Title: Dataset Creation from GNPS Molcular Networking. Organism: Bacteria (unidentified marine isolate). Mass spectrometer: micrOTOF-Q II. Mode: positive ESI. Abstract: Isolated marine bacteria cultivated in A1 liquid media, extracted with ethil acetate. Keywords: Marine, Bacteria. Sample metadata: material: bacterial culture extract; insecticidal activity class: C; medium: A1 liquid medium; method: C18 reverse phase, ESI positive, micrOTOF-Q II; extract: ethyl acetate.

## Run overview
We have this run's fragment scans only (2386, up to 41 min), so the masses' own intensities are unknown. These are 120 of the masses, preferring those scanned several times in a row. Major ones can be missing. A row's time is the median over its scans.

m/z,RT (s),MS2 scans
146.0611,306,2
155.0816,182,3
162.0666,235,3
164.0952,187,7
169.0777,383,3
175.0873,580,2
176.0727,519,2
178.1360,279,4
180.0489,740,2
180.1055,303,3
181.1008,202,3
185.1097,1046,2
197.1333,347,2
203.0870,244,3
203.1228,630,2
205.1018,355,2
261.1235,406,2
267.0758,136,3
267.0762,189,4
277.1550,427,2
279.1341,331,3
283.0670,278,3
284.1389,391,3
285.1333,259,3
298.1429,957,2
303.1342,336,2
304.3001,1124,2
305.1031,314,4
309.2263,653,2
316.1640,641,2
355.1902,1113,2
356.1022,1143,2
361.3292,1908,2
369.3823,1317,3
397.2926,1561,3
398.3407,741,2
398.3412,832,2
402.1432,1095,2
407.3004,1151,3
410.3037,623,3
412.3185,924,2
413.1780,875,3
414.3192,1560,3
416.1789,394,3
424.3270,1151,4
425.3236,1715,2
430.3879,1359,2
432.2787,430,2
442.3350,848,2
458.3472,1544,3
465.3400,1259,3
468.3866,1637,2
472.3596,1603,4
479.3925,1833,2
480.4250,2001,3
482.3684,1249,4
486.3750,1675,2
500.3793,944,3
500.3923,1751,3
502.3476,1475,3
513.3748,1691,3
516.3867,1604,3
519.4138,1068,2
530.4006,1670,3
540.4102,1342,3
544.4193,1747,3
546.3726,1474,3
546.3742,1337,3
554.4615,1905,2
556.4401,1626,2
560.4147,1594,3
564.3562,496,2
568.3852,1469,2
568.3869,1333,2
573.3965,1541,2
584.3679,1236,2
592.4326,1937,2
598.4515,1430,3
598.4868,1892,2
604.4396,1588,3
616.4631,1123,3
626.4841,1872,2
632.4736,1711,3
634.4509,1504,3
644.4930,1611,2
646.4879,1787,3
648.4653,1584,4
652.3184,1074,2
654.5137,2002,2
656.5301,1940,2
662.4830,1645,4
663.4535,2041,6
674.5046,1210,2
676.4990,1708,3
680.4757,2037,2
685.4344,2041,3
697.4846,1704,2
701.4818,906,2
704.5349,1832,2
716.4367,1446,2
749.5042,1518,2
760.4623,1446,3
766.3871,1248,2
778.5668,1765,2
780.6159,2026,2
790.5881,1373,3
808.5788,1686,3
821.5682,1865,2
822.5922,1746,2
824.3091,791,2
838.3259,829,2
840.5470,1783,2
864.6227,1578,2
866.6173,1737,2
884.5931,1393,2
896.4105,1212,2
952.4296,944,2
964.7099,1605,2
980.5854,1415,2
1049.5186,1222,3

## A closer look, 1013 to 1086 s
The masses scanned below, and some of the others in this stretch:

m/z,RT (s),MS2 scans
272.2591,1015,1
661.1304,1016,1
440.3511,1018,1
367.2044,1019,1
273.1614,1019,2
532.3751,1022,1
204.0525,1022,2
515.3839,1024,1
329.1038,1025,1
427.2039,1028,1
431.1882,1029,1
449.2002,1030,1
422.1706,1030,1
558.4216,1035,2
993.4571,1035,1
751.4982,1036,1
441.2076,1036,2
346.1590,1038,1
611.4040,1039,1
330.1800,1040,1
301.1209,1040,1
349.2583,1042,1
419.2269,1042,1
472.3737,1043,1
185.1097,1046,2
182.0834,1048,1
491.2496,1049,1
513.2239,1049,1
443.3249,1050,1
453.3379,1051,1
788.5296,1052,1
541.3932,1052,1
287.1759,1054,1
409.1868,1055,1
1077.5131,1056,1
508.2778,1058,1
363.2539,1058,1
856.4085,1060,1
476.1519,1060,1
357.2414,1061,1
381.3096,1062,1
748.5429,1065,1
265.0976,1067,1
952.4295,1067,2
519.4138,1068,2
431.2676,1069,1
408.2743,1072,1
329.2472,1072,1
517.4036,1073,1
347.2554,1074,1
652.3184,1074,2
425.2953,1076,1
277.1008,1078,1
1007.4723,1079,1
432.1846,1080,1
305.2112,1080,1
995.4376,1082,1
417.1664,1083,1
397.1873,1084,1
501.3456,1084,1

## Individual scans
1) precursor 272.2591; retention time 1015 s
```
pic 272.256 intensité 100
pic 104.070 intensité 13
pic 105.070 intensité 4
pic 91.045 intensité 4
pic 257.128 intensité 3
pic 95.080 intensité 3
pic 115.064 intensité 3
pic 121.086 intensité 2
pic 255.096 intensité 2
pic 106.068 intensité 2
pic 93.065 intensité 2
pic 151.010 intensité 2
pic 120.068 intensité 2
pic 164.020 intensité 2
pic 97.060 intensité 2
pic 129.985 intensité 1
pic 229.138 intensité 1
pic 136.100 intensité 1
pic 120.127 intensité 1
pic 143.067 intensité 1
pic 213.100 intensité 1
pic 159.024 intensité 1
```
Tentative composition C16H34NO2+.

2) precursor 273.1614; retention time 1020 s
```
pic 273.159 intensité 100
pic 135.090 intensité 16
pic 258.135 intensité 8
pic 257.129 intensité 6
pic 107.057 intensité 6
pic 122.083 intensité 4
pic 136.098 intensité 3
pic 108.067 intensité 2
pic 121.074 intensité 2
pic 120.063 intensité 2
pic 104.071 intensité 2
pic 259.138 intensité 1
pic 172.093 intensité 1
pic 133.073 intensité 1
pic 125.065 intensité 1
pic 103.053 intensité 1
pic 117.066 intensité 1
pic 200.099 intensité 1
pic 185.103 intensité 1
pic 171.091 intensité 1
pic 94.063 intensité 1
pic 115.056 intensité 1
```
Tentative composition C16H21N2O2+.
Annotated peaks:
273.159 = C16H21N2O2+ (precursor)
257.129 = C15H17N2O2+ (CH4 lost)
171.091 = C11H11N2+ (C5H10O2 lost)
135.090 = C8H11N2+ (C8H10O2 lost)
121.074 = C7H9N2+ (C9H12O2 lost)
117.066 = C4H9N2O2+ (C12H12 lost)
104.071 = C4H10NO2+ (C12H11N lost)
103.053 = C8H7+ (C8H14N2O2 lost)
94.063 = C6H8N+ (C10H13NO2 lost)

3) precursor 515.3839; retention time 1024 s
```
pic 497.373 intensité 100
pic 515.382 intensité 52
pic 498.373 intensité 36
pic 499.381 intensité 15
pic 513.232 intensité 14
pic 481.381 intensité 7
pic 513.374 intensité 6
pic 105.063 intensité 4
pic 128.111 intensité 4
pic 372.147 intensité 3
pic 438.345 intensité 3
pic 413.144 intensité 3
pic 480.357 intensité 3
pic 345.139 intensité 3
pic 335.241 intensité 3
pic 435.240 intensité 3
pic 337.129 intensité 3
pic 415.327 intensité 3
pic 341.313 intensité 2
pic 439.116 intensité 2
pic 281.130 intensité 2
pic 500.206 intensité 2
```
Candidate ion formulas, none certain: C29H52N2NaO4+, score 0.09. Mass differences fit H2O to 497.373.

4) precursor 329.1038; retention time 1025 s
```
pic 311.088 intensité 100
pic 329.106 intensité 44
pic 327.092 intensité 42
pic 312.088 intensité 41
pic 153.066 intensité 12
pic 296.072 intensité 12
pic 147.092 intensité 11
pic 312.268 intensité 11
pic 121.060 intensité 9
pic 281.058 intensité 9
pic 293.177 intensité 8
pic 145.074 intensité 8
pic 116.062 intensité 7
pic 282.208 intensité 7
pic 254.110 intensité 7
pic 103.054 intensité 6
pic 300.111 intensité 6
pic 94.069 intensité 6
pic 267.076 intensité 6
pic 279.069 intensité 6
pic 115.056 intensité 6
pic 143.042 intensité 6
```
Tentative composition C18H17O6+. This scan alone may not settle the call.

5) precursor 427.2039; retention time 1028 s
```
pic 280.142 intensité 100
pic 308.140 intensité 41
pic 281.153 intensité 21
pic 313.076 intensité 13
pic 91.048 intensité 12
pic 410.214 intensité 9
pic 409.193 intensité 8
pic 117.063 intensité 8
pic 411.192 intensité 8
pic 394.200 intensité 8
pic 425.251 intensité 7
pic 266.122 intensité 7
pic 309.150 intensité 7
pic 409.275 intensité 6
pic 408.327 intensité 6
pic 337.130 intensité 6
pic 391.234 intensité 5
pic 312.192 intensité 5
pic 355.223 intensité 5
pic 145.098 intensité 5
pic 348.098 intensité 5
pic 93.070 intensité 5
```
Unassigned.

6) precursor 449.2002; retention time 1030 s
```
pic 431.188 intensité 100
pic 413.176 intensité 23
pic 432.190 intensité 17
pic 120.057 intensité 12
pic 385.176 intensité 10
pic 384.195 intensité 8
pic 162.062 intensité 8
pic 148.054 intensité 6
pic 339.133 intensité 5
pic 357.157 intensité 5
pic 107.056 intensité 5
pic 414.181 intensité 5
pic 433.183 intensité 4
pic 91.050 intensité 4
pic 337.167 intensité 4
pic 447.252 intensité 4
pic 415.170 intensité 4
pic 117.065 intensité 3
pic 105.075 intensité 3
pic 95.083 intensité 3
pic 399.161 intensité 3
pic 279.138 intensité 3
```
Candidate ion formulas, none certain: C22H27F2N4O4+, score 0.19. Mass differences fit H2O to 431.188, 2 H2O to 413.176.

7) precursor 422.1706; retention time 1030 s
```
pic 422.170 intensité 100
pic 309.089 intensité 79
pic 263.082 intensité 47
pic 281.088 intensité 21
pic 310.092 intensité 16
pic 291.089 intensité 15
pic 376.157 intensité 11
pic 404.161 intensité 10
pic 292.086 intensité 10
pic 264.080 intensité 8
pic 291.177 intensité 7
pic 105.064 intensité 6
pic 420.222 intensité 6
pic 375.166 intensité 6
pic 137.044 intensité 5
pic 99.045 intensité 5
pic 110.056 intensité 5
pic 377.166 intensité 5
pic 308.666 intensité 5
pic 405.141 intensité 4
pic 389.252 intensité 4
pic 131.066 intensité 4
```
Tentative composition C23H24N3O5+.
Annotated peaks:
422.170 = C23H24N3O5+ (precursor)
405.141 = C23H21N2O5+ (NH3 lost)
404.161 = C23H22N3O4+ (H2O lost)
291.089 = C21H11N2+
281.088 = C16H13N2O3+ (C7H11NO2 lost)
137.044 = C4H9O5+
105.064 = C3H9N2O2+
99.045 = C5H7O2+

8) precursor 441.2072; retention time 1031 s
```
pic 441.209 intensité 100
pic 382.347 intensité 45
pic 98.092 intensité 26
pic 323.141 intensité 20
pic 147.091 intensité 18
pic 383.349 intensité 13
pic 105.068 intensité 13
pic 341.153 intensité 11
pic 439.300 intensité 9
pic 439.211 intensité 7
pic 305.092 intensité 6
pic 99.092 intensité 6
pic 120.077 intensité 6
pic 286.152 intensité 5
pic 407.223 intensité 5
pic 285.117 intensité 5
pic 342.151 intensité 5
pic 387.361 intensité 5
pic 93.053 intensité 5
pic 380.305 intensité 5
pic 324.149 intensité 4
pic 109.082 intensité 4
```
Small ions: 99.092 C5H11N2+, 93.053 C3H9O3+.

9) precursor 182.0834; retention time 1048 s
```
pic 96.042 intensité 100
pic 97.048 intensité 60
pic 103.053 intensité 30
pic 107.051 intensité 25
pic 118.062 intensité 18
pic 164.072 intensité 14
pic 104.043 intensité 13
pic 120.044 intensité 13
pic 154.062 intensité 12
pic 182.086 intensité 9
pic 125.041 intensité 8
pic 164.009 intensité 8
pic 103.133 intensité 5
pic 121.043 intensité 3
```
Mass differences fit H2O to 164.072, C2H5NO2 to 107.051.

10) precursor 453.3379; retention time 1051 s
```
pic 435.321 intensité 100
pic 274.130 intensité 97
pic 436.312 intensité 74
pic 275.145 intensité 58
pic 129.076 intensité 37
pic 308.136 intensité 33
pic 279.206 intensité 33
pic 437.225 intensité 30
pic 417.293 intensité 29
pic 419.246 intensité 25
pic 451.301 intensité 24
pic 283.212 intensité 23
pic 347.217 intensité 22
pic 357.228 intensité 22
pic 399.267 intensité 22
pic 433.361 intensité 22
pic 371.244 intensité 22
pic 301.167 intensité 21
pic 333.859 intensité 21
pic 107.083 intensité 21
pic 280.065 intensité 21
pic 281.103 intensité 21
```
Tentative composition C30H45O3+. This scan alone may not settle the call. Some main peaks are unassigned, so the spectrum may be mixed.

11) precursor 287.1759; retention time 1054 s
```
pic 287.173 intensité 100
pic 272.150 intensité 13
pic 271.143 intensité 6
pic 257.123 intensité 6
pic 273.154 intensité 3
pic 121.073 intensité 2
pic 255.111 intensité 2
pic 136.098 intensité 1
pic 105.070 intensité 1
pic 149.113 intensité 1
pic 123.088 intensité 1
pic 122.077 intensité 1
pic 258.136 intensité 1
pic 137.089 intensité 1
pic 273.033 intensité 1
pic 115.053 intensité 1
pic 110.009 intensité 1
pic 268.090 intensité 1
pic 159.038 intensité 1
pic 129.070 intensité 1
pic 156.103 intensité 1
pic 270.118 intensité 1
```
Likely formula C17H22N2O2 ([M+H]+, ion C17H23N2O2+).
Annotated peaks:
287.173 = C17H23N2O2+ (precursor)
271.143 = C16H19N2O2+ (CH4 lost)
156.103 = C8H14NO2+ (C9H9N lost)
129.070 = C10H9+ (C7H14N2O2 lost)
115.053 = C9H7+ (C8H16N2O2 lost)
105.070 = C8H9+ (C9H14N2O2 lost)

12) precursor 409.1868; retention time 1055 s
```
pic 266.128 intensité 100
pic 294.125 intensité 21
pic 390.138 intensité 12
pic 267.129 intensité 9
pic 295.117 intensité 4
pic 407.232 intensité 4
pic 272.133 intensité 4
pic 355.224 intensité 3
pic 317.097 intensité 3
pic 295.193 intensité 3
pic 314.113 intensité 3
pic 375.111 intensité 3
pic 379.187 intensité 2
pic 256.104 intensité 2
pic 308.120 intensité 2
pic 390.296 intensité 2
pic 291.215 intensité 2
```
Tentative composition C22H25N4O4+.
Annotated peaks:
295.117 = C16H15N4O2+ (C6H10O2 lost)
294.125 = C17H16N3O2+ (C5H9NO2 lost)
266.128 = C16H16N3O+ (C6H9NO3 lost)

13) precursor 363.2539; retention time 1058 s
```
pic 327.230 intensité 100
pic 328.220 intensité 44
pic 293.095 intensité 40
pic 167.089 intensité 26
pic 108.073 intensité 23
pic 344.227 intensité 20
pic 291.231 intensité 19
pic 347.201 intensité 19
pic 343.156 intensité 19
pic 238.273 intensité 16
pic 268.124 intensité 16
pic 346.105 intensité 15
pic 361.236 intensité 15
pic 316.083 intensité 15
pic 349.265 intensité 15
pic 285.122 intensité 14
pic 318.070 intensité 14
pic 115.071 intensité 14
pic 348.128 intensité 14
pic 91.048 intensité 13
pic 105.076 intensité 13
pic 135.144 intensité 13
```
Tentative composition C22H35O4+. Some main peaks are unassigned, so the spectrum may be mixed.

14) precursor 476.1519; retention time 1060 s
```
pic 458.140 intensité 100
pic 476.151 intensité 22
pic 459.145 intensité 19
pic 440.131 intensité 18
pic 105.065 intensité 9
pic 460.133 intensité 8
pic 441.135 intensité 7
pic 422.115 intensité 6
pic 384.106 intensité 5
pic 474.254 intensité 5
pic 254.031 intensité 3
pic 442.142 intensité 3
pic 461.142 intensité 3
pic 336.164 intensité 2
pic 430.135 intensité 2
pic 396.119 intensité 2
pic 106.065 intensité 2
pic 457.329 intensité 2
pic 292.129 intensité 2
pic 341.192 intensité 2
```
Candidate ion formulas, none certain: C18H26N3O12+, score 0.46. Mass differences fit H2O to 458.140, 2 H2O to 440.131.

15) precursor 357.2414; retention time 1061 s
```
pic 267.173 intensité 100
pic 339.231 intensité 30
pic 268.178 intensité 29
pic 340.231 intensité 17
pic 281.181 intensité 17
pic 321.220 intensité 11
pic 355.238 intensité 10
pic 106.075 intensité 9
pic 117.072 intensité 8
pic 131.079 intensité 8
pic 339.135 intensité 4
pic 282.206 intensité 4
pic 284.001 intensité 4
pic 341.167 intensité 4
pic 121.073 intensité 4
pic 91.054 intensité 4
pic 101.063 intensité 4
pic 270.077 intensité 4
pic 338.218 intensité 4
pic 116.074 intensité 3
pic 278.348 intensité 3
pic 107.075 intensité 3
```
Tentative composition C23H33O3+. This scan alone may not settle the call.
Annotated peaks:
339.231 = C23H31O2+ (H2O lost)
321.220 = C23H29O+ (2 H2O lost)
267.173 = C19H23O+ (C4H10O2 lost)

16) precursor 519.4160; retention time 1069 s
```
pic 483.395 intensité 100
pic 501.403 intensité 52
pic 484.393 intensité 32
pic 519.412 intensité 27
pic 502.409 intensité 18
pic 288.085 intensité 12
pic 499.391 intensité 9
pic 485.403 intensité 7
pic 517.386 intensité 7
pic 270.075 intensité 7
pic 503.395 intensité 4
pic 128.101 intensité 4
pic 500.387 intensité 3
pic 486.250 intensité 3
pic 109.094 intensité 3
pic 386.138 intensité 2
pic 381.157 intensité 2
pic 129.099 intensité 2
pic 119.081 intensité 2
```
Likely formula C31H54N2O4 ([M+H]+, ion C31H55N2O4+). Likely class: Steroids and steroid derivatives.
Possible structures for C31H54N2O4 [M+H]+ (probability):
CC(=O)NCCCCCNC(=O)CCC(C)C1CCC2C3CCC4CC(O)CCC4(C)C3CC(O)C12C (in silico), p=0.16
none of these, p=0.84
Annotated peaks:
519.412 = C31H55N2O4+ (precursor)
501.403 = C31H53N2O3+ (H2O lost)
483.395 = C31H51N2O2+ (2 H2O lost)

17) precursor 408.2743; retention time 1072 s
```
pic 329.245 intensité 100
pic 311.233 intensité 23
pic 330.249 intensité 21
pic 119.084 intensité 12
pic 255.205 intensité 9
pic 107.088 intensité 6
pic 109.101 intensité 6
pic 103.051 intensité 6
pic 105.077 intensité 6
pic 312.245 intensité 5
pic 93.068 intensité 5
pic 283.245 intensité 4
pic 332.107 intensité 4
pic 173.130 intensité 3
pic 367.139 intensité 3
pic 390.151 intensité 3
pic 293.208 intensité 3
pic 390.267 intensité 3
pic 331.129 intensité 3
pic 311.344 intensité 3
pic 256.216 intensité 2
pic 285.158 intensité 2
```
Tentative composition C23H38NO5+. This scan alone may not settle the call.
Annotated peaks:
329.245 = C22H33O2+ (CH5NO3 lost)
311.233 = C22H31O+
119.084 = C9H11+
109.101 = C8H13+
93.068 = C7H9+

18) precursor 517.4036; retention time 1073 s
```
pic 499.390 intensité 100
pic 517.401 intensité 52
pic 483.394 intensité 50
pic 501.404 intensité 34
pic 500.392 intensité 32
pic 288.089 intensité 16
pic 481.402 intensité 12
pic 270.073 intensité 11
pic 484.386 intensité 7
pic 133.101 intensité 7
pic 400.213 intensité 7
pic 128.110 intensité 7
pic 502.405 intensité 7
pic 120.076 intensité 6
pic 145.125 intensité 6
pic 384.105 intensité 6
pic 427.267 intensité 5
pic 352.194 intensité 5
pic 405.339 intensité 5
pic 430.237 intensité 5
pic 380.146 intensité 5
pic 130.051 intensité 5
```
Candidate ion formulas, none certain: C31H53N2O4+, score 0.44. Mass differences fit H2O to 499.390.

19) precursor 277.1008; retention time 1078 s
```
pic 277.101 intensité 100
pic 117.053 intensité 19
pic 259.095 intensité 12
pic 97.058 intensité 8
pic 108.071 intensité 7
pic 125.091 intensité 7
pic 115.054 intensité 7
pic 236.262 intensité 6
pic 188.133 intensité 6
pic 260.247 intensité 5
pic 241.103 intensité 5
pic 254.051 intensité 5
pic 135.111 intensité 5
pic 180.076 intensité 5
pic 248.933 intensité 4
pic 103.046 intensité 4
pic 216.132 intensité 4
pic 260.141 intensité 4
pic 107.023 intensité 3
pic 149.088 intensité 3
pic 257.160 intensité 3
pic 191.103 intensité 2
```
Small ions: 117.053 C5H9O3+.

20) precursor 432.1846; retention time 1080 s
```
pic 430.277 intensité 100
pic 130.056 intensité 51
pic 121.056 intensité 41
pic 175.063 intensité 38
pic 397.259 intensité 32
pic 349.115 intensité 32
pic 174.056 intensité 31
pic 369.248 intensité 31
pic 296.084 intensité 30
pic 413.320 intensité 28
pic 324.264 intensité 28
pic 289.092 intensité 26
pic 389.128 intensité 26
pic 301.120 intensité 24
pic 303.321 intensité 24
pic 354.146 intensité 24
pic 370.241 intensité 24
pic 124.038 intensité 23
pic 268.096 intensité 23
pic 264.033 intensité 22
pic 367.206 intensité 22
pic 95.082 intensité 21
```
Not annotated.

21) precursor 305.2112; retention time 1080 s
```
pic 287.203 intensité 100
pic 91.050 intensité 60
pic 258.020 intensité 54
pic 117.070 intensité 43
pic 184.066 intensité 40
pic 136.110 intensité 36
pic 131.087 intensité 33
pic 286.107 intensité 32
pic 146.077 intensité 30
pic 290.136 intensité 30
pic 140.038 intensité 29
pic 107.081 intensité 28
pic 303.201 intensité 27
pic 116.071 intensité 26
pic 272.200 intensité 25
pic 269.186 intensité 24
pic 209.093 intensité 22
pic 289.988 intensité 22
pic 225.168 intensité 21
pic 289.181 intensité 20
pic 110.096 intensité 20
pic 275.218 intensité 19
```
Tentative composition C19H29O3+.

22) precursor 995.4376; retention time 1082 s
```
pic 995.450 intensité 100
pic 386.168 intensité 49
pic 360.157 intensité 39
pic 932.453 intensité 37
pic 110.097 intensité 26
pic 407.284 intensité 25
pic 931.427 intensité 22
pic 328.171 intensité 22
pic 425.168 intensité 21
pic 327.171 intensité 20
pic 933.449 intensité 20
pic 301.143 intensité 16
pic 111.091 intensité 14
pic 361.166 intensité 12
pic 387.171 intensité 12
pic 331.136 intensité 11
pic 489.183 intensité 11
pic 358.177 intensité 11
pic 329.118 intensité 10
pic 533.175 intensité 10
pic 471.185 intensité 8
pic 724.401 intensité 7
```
Small ions: 110.097 C7H12N+.

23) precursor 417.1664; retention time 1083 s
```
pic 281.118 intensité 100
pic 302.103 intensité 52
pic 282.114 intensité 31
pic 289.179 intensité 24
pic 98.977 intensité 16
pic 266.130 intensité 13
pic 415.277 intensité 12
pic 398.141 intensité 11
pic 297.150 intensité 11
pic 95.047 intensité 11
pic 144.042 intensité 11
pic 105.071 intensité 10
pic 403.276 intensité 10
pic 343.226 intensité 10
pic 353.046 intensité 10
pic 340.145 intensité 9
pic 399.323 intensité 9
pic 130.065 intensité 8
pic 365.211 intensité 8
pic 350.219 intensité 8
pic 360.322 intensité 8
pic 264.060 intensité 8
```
Candidate ion formulas, none certain: C21H25N2O7+, score 0.21.

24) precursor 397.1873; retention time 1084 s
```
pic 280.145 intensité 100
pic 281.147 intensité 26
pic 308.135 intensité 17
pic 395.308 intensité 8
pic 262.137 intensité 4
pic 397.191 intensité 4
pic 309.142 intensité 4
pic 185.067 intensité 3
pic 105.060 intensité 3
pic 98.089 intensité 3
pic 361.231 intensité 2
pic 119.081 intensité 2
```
Tentatively CC(C)CC(NC(=O)c1cc2c(cn1)[nH]c1ccccc12)C(=O)NC(C)C(=O)O or a related isomer (C21H24N4O4, [M+H]+).
Possible structures for C21H24N4O4 [M+H]+ (probability):
CC(C)CC(NC(=O)c1cc2c(cn1)[nH]c1ccccc12)C(=O)NC(C)C(=O)O, p=0.18
CCC(C)C(NC(=O)c1cc2c(cn1)[nH]c1ccccc12)C(=O)NC(C)C(=O)O, p=0.11
none of these, p=0.71
Annotated peaks:
308.135 = C18H18N3O2+ (C3H7NO2 lost)
280.145 = C17H18N3O+ (C4H7NO3 lost)

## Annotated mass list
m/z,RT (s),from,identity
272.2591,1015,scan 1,tentatively C16H34NO2+
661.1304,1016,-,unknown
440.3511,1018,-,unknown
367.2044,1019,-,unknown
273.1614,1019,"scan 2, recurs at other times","tentatively C16H21N2O2+ (perhaps background, or a peak's tail)"
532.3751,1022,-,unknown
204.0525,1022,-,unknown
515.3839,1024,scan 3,unknown
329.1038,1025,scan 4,tentatively C18H17O6+
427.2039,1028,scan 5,unknown
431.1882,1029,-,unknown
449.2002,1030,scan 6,unknown
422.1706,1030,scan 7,tentatively C23H24N3O5+
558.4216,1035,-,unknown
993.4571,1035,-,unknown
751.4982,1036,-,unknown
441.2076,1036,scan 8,unknown
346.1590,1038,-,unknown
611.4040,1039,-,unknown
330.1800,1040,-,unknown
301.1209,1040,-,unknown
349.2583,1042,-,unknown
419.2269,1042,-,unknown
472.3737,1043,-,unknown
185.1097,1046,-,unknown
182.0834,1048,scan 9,unknown
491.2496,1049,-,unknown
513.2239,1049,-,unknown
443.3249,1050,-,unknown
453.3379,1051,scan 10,tentatively C30H45O3+ (the spectrum may be mixed)
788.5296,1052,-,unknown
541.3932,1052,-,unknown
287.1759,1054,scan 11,probably C17H22N2O2 [M+H]+
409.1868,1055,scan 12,tentatively C22H25N4O4+
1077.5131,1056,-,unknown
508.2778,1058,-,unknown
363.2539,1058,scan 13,tentatively C22H35O4+ (the spectrum may be mixed)
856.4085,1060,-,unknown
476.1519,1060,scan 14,unknown
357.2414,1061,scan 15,tentatively C23H33O3+
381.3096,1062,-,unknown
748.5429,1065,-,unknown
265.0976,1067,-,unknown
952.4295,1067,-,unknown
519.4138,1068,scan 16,probably C31H54N2O4 [M+H]+
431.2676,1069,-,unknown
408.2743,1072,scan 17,tentatively C23H38NO5+
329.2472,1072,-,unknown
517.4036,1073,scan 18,unknown
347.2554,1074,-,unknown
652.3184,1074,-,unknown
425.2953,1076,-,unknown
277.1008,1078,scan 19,unknown
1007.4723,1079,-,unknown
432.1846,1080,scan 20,unknown
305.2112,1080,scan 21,tentatively C19H29O3+
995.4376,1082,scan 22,unknown
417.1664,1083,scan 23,unknown
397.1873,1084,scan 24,"tentatively CC(C)CC(NC(=O)c1cc2c(cn1)[nH]c1ccccc12)C(=O)NC(C)C(=O)O or an isomer, C21H24N4O4 [M+H]+"
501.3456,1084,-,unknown